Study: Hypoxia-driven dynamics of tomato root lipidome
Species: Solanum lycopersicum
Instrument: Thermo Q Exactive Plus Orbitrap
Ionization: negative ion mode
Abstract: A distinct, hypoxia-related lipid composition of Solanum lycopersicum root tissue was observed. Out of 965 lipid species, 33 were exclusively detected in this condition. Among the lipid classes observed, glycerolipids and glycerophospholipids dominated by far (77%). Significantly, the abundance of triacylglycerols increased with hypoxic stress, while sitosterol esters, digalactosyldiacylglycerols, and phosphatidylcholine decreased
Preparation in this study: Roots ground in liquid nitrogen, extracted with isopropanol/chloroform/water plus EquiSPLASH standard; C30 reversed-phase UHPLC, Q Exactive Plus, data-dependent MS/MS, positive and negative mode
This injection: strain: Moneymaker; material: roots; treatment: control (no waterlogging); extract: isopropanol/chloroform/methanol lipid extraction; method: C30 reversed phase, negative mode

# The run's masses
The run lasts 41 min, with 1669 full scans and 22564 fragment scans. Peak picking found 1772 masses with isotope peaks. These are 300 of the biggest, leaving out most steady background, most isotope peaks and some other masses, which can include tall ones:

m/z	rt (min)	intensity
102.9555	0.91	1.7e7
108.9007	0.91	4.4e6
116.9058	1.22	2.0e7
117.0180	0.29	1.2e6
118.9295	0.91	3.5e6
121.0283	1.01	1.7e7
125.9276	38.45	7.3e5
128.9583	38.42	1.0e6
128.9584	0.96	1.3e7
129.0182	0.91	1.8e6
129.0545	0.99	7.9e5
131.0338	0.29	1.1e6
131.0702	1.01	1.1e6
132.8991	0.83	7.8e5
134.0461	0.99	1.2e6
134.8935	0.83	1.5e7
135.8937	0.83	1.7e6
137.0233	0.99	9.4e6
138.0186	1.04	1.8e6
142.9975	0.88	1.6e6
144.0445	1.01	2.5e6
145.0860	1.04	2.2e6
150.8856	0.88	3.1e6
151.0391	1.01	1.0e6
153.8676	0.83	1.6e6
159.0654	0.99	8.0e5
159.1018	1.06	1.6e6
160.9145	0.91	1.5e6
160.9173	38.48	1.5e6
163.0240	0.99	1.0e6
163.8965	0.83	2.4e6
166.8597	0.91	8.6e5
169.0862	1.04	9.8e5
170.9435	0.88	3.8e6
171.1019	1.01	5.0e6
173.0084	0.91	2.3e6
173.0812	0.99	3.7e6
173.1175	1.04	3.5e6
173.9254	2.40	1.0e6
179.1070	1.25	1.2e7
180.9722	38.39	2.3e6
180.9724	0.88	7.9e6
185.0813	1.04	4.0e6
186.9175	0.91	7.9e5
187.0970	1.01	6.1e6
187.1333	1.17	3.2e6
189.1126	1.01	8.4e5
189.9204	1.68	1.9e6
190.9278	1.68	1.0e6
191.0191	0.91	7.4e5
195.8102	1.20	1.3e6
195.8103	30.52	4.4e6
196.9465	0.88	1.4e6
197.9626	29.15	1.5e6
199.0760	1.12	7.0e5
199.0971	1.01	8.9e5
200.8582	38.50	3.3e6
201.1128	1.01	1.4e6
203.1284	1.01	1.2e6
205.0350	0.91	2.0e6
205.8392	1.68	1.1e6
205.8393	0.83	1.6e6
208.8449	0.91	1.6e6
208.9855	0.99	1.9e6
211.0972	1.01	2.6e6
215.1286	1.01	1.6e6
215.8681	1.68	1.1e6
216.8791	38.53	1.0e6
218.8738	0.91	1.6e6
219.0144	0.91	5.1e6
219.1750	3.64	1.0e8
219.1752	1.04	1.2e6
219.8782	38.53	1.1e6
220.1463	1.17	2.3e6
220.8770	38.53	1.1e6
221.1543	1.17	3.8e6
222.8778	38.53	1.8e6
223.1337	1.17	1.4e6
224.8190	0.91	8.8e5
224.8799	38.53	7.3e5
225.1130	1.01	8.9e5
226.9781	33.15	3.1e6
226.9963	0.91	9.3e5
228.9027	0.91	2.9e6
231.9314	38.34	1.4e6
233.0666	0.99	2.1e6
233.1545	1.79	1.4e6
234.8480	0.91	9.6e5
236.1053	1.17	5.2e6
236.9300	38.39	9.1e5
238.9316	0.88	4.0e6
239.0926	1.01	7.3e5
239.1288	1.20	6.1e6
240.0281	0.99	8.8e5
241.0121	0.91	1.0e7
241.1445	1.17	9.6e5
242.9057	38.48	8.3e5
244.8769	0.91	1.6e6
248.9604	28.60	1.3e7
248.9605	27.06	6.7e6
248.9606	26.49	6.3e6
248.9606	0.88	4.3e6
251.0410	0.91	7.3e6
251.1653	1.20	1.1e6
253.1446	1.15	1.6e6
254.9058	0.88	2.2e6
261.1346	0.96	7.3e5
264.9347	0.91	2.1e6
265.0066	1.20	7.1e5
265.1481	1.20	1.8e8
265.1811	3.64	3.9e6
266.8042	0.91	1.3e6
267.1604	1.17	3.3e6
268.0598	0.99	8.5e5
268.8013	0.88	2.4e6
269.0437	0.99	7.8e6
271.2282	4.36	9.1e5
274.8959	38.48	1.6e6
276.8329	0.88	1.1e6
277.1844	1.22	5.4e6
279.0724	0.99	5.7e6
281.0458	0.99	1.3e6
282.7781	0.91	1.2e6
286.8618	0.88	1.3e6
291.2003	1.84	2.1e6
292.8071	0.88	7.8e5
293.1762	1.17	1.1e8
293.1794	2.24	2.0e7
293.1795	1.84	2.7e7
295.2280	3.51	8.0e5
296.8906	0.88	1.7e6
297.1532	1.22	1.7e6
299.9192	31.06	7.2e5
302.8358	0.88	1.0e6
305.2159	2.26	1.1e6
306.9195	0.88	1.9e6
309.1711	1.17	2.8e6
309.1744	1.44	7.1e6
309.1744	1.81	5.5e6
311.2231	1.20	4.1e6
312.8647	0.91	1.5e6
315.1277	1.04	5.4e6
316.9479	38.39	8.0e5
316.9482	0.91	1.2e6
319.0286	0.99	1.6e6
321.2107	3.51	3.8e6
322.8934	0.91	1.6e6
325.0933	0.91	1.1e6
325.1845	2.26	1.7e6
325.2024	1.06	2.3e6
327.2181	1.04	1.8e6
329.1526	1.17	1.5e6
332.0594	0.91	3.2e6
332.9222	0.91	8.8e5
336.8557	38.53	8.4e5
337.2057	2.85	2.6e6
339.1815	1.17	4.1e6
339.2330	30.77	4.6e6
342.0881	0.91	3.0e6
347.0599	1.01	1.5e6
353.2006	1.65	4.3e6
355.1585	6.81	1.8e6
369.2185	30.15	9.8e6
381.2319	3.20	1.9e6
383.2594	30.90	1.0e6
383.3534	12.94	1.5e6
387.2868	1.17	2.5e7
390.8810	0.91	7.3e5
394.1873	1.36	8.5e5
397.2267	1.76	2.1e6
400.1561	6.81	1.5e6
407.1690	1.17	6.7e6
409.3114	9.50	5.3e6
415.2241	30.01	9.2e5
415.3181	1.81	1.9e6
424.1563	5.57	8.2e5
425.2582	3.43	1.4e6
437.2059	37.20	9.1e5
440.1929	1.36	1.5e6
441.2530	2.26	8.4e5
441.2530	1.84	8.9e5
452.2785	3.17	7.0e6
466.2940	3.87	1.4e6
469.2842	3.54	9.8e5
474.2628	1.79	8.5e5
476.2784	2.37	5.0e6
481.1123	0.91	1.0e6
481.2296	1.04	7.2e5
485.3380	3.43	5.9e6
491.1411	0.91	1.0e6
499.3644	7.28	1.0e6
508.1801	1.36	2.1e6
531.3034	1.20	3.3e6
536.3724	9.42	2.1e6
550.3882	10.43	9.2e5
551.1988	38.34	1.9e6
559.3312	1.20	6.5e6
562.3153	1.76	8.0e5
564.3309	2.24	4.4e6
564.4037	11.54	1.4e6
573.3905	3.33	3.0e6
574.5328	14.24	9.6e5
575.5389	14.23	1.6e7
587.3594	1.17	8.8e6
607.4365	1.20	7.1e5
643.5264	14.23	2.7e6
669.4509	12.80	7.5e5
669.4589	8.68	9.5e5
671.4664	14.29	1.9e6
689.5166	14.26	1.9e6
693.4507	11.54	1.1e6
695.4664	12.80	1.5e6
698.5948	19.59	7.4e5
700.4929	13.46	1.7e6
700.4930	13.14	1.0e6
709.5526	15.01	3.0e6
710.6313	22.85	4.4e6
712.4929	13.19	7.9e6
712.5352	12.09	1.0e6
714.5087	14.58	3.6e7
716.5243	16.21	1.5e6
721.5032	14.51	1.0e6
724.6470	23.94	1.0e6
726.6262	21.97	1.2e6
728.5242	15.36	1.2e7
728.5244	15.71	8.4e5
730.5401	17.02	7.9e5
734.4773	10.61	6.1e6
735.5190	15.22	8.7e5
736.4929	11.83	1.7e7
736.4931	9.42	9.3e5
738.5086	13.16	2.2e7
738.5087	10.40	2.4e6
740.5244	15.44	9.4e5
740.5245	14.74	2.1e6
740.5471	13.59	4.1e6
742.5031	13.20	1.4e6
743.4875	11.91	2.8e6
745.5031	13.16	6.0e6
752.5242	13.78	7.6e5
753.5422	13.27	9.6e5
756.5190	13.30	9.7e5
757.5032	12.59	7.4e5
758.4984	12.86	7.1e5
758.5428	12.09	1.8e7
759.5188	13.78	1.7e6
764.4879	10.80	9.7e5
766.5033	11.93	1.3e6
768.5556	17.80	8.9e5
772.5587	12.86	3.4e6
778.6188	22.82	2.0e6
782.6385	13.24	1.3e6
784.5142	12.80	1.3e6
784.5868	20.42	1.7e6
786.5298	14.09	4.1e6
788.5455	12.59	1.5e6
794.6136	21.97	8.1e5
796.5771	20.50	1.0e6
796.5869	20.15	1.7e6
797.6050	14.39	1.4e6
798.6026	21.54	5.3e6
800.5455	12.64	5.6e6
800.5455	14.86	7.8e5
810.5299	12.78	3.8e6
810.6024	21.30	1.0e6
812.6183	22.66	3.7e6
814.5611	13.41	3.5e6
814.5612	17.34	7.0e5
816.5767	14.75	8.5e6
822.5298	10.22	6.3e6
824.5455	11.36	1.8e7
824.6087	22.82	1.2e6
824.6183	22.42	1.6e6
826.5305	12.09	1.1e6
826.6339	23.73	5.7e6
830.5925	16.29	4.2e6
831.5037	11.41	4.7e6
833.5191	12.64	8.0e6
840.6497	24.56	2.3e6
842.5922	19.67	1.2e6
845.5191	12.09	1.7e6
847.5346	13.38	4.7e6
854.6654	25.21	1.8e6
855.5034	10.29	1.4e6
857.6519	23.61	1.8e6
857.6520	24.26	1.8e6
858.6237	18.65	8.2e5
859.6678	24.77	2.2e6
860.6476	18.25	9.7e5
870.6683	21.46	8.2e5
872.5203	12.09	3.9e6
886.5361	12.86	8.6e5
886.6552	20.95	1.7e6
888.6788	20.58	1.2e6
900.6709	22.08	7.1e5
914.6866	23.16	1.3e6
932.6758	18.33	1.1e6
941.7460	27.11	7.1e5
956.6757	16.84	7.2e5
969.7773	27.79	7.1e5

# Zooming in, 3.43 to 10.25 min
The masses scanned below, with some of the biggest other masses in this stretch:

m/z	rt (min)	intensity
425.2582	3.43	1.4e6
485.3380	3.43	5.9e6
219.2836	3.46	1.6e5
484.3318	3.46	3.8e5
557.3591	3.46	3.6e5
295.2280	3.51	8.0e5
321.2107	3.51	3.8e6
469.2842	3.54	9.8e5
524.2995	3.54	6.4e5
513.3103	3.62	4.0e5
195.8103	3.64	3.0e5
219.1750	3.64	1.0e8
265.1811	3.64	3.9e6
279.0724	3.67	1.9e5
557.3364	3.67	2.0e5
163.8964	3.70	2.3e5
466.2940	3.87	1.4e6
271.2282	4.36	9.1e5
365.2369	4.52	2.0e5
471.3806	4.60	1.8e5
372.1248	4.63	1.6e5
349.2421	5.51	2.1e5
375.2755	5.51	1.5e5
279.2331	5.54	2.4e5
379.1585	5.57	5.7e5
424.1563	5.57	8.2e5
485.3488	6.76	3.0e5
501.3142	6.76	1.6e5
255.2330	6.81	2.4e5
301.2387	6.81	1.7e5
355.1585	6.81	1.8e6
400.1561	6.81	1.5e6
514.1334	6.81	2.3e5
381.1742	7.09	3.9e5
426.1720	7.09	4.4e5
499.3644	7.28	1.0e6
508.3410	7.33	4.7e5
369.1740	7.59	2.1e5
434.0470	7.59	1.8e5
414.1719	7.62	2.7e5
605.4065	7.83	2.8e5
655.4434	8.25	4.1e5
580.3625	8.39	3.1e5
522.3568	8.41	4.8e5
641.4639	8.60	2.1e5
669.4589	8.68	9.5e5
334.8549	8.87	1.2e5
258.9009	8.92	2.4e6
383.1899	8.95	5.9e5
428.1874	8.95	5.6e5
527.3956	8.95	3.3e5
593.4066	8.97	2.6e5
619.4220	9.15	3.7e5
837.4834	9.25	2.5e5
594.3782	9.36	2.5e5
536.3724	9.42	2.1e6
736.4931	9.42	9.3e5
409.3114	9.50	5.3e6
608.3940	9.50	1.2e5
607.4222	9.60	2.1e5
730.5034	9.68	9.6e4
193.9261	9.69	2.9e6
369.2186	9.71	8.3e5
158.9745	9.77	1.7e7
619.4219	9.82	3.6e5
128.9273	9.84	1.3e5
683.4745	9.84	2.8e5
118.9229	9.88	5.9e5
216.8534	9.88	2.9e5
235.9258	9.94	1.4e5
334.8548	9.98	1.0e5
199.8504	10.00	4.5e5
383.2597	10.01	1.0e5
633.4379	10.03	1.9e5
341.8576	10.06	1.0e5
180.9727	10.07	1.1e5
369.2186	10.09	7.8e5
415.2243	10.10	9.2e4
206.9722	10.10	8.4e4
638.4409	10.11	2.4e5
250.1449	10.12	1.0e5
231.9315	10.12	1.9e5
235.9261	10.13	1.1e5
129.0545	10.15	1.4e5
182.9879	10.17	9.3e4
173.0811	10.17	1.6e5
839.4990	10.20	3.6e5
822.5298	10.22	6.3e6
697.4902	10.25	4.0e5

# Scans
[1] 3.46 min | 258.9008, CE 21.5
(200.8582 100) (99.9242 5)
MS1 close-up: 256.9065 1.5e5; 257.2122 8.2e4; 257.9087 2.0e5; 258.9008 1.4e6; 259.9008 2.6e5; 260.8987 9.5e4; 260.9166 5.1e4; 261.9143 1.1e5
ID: Likely inorganic or metal-containing ion. A better scan would help confirm this.

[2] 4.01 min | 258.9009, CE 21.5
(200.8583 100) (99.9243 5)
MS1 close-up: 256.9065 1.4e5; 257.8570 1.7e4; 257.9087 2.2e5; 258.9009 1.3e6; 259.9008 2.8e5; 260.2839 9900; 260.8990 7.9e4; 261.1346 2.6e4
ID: Likely inorganic or metal-containing ion. A better scan would help confirm this.

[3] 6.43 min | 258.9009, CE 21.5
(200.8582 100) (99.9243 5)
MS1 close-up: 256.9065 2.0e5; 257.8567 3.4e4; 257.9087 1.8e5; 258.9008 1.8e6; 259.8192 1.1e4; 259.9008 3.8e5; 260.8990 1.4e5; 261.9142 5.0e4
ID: Likely inorganic or metal-containing ion. A better scan would help confirm this.

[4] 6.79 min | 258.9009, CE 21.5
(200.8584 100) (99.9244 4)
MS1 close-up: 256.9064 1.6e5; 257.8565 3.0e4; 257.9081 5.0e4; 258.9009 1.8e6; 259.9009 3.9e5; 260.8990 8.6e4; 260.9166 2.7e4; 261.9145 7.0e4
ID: Likely inorganic or metal-containing ion. A better scan would help confirm this.

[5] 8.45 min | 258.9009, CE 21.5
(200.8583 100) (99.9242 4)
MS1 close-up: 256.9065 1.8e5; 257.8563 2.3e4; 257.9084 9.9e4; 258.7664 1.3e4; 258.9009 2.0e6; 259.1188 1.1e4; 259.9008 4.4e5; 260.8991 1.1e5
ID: Likely inorganic or metal-containing ion. A better scan would help confirm this.

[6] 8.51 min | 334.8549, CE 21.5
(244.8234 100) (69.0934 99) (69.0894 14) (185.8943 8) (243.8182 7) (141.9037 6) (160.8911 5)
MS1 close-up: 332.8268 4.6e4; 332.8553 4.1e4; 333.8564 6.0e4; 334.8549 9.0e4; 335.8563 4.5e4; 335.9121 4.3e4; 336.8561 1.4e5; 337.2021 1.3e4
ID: Likely inorganic or metal-containing ion. A better scan would help confirm this.

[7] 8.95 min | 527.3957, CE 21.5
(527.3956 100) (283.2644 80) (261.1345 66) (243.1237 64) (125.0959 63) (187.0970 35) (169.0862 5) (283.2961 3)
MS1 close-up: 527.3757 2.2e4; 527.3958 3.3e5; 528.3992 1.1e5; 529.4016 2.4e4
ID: Ion formula C30H55O7-; adduct and structure open. Class: Glycerolipids.
Fragment ions:
169.0862 = C9H13O3-
187.0970 = C9H15O4-
243.1237 = C12H19O5-
261.1345 = C12H21O6-
283.2644 = C18H35O2-
527.3956 = C30H55O7- (precursor)

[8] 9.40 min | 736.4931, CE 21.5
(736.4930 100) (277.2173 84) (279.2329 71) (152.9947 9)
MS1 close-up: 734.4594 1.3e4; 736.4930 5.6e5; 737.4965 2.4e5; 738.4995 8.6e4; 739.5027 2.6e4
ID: Ion C41H71NO8P-, likely [M-H]- of C41H72NO8P; structure open. Class: Glycerophospholipids.
Fragment ions:
277.2173 = C18H29O2-
279.2329 = C18H31O2-
736.4930 = C41H71NO8P- (precursor)

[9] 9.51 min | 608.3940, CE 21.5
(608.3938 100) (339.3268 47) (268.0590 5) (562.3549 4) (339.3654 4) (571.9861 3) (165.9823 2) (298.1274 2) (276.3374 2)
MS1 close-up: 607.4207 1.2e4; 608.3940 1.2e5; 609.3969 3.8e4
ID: Ion formula probably C30H59NO9P-. Class: Glycerophospholipids.
Fragment ions:
268.0590 = C8H15NO7P-
339.3268 = C22H43O2-
608.3938 = C30H59NO9P- (precursor)

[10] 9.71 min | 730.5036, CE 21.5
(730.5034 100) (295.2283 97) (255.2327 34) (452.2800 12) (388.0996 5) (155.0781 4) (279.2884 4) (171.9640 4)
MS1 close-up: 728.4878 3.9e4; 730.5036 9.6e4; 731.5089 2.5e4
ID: [M-H]- of PE 34:2;O, C39H74NO9P.
Fragment ions:
255.2327 = C16H31O2-
295.2283 = C18H31O3-
730.5034 = C39H73NO9P- (precursor)

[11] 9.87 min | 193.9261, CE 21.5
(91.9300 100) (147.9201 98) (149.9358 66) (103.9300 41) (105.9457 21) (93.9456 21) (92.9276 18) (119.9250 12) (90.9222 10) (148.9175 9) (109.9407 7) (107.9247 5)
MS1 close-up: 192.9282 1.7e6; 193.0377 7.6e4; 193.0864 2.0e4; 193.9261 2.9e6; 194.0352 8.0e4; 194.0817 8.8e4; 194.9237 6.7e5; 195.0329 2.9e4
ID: Likely inorganic or metal-containing ion.

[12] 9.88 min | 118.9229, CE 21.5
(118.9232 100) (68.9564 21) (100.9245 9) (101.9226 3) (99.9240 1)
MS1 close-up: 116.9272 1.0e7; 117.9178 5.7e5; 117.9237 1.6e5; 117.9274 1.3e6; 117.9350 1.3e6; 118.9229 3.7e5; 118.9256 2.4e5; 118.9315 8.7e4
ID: Likely inorganic or metal-containing ion. The spectrum may be mixed.

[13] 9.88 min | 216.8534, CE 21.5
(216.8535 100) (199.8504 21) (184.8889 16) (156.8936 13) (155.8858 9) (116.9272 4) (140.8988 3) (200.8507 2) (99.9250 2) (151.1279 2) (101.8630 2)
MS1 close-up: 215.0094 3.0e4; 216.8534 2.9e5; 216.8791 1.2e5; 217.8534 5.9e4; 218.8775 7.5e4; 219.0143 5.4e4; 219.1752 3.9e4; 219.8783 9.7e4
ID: Likely inorganic or metal-containing ion.

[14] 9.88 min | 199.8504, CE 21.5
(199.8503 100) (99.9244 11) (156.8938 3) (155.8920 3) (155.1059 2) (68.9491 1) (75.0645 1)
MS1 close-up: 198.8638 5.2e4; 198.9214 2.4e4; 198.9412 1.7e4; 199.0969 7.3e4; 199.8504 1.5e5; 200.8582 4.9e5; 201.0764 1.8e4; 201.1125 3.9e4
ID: Likely inorganic or metal-containing ion.

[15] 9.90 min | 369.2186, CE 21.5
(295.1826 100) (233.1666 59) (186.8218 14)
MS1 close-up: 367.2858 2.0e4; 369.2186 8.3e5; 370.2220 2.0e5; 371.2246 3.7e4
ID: Ion formula probably C22H29N2O3-.
Fragment ions:
233.1666 = C14H21N2O-
295.1826 = C19H23N2O- (loss of C3H6O2)

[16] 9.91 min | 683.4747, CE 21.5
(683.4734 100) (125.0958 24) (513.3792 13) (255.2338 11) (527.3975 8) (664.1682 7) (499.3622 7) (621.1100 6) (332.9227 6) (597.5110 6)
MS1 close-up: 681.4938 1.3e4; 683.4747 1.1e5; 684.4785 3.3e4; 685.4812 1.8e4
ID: Ion formula C38H67O10-; adduct and structure open. A better scan would help confirm this.

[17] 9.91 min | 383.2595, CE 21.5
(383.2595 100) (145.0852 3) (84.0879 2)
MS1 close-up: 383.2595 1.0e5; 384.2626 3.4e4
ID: Ion formula probably C25H35O3-. A better scan would help confirm this.

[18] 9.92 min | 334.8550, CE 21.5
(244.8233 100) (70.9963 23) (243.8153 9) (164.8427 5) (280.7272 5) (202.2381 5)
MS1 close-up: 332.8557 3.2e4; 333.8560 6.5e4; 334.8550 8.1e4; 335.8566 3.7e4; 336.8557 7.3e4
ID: Likely inorganic or metal-containing ion.

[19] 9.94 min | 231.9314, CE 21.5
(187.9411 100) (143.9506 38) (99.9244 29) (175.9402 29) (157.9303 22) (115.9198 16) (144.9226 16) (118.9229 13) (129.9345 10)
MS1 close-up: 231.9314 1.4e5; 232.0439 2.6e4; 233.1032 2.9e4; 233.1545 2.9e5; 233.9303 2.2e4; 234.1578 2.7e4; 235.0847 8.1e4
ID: Likely inorganic or metal-containing ion.

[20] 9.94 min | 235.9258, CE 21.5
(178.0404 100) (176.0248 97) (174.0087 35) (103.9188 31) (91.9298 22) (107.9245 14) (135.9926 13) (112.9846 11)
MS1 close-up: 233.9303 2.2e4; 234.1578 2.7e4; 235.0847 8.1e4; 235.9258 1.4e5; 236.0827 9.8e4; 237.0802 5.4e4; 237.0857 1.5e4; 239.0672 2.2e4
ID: Likely inorganic or metal-containing ion. A better scan would help confirm this.

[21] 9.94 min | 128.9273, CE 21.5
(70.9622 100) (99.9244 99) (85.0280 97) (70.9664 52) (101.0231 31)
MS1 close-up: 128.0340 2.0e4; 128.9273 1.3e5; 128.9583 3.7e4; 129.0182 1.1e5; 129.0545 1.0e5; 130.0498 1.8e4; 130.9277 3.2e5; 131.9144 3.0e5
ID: Likely inorganic or metal-containing ion. The spectrum may be mixed.

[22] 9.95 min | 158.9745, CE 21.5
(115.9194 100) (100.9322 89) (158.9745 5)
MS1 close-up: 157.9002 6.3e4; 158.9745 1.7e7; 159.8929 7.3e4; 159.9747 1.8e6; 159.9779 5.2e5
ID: Likely inorganic or metal-containing ion.

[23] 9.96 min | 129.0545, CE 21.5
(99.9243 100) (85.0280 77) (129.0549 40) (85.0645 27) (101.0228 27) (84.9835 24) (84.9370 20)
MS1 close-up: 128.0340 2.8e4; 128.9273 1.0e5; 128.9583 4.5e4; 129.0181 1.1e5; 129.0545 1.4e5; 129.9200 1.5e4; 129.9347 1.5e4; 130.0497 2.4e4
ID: No formula scored well. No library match. The spectrum may be mixed.

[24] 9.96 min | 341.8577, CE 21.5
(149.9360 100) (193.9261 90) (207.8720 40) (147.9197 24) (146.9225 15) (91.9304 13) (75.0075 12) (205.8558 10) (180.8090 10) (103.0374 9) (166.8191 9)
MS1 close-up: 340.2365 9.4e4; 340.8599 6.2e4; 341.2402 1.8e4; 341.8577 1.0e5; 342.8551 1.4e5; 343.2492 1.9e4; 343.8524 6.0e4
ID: Likely inorganic or metal-containing ion.

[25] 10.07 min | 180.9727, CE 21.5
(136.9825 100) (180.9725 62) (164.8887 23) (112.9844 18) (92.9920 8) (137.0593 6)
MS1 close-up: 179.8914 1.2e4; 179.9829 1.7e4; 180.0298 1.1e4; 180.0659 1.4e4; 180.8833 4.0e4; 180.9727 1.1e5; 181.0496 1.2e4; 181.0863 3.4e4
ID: Likely inorganic or metal-containing ion.

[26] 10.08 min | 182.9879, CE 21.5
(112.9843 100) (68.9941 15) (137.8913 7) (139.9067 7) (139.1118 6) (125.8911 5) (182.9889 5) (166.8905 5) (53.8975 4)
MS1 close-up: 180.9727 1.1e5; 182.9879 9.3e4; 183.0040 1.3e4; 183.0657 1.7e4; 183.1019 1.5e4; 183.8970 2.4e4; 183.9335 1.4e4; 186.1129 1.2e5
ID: Likely inorganic or metal-containing ion.

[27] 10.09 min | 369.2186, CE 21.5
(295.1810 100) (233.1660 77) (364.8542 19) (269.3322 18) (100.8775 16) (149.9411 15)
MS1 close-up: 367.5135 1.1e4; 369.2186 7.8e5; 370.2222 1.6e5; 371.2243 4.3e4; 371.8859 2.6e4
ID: Ion formula probably C22H29N2O3-. A better scan would help confirm this.
Fragment ions:
233.1660 = C14H21N2O-
295.1810 = C19H23N2O- (loss of C3H6O2)

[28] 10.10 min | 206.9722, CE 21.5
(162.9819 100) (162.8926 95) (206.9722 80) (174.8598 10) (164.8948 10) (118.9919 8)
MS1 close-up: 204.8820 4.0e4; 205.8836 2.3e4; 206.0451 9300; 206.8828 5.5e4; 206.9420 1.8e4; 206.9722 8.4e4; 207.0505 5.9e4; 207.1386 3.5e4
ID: Likely inorganic or metal-containing ion. The spectrum may be mixed.

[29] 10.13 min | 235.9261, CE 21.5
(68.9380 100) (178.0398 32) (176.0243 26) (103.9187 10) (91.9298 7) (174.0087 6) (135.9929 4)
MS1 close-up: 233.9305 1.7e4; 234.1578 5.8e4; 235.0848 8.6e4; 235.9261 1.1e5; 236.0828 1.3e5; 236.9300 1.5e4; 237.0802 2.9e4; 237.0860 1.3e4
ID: Likely inorganic or metal-containing ion. A better scan would help confirm this. The spectrum may be mixed.

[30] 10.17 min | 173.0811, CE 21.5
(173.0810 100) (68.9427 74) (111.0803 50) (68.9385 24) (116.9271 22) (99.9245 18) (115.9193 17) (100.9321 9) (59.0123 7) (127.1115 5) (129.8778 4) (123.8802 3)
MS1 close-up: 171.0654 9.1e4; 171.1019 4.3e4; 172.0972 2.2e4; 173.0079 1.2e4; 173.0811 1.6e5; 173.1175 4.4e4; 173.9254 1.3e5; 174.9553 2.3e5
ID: Likely inorganic or metal-containing ion. A better scan would help confirm this.

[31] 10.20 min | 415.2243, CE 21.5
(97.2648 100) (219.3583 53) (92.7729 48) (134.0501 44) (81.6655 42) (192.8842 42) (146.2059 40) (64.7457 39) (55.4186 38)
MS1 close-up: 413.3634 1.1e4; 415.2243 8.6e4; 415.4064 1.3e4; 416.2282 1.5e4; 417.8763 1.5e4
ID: Ion formula probably C23H31N2O5-. Another ion of the same compound would help confirm this. Much of the strong signal is not assigned to this ion.

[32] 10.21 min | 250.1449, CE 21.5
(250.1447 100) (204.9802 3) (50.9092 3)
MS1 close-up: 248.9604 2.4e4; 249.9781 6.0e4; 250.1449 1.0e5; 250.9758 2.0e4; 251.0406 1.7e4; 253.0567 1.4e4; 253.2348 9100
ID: Likely inorganic or metal-containing ion. A better scan would help confirm this.

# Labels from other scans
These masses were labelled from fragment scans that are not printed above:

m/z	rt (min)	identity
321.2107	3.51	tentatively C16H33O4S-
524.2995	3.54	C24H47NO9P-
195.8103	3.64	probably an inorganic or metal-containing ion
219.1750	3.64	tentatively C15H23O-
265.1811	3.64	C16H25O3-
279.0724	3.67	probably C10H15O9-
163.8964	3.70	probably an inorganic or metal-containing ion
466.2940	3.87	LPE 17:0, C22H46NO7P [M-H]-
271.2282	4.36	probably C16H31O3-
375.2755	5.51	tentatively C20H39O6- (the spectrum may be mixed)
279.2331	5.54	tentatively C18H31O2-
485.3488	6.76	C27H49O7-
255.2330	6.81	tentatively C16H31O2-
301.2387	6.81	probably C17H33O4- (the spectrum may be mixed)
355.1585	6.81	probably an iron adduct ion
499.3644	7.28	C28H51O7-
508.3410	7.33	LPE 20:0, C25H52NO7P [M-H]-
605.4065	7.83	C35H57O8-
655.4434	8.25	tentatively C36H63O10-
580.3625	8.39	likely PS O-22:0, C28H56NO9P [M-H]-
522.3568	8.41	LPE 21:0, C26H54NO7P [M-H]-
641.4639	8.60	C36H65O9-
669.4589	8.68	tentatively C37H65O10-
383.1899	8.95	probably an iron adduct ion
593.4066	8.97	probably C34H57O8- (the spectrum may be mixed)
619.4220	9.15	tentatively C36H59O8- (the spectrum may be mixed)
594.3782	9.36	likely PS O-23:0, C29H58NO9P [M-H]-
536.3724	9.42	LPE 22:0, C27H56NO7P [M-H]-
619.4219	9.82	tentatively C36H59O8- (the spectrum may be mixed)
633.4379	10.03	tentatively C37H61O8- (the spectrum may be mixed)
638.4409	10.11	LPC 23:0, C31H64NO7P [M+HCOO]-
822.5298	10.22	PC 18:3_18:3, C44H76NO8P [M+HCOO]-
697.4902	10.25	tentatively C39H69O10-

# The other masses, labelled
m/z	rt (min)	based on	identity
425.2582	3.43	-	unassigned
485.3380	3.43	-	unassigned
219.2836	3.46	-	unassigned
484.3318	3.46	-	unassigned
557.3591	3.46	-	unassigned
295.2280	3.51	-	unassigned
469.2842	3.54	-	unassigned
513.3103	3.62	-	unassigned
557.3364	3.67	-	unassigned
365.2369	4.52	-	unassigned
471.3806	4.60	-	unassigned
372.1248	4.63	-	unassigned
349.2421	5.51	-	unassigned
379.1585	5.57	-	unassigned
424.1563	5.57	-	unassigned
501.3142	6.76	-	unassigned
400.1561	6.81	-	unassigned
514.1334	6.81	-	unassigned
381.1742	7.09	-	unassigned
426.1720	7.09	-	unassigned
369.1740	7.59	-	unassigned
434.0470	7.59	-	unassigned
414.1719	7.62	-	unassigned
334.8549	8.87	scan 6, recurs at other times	probably an inorganic or metal-containing ion (perhaps background, or a peak's tail)
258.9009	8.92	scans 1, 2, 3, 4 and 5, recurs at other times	probably an inorganic or metal-containing ion (perhaps background, or a peak's tail)
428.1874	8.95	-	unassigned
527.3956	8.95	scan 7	C30H55O7-
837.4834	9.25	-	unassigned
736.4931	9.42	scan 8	probably C41H72NO8P [M-H]-
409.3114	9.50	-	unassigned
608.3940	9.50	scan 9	tentatively C30H59NO9P-
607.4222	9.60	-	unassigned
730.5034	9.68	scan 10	PE 34:2;O, C39H74NO9P [M-H]-
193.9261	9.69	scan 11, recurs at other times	probably an inorganic or metal-containing ion (perhaps background, or a peak's tail)
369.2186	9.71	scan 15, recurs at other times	tentatively C22H29N2O3- (perhaps background, or a peak's tail)
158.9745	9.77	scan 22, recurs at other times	probably an inorganic or metal-containing ion (perhaps background, or a peak's tail)
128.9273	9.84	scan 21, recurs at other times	probably an inorganic or metal-containing ion (perhaps background, or a peak's tail)
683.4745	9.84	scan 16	probably C38H67O10-
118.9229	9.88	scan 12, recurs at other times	probably an inorganic or metal-containing ion (perhaps background, or a peak's tail)
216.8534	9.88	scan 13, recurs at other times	probably an inorganic or metal-containing ion (perhaps background, or a peak's tail)
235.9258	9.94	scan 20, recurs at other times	probably an inorganic or metal-containing ion (perhaps background, or a peak's tail)
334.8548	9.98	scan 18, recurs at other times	probably an inorganic or metal-containing ion (perhaps background, or a peak's tail)
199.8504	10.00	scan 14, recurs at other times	probably an inorganic or metal-containing ion (perhaps background, or a peak's tail)
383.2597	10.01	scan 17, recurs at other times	tentatively C25H35O3- (perhaps background, or a peak's tail)
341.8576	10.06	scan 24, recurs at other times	probably an inorganic or metal-containing ion (perhaps background, or a peak's tail)
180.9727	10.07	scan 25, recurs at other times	probably an inorganic or metal-containing ion (perhaps background, or a peak's tail)
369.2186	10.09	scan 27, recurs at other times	tentatively C22H29N2O3- (perhaps background, or a peak's tail)
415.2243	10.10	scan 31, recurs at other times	tentatively C23H31N2O5- (the spectrum may be mixed) (perhaps background, or a peak's tail)
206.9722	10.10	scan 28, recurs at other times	probably an inorganic or metal-containing ion (perhaps background, or a peak's tail)
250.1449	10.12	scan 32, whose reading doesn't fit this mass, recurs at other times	unassigned (perhaps background, or a peak's tail)
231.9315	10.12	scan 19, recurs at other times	probably an inorganic or metal-containing ion (perhaps background, or a peak's tail)
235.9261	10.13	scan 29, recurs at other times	probably an inorganic or metal-containing ion (perhaps background, or a peak's tail)
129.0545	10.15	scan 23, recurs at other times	unassigned (perhaps background, or a peak's tail)
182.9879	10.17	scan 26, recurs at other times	probably an inorganic or metal-containing ion (perhaps background, or a peak's tail)
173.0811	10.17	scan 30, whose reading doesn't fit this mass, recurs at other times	unassigned (perhaps background, or a peak's tail)
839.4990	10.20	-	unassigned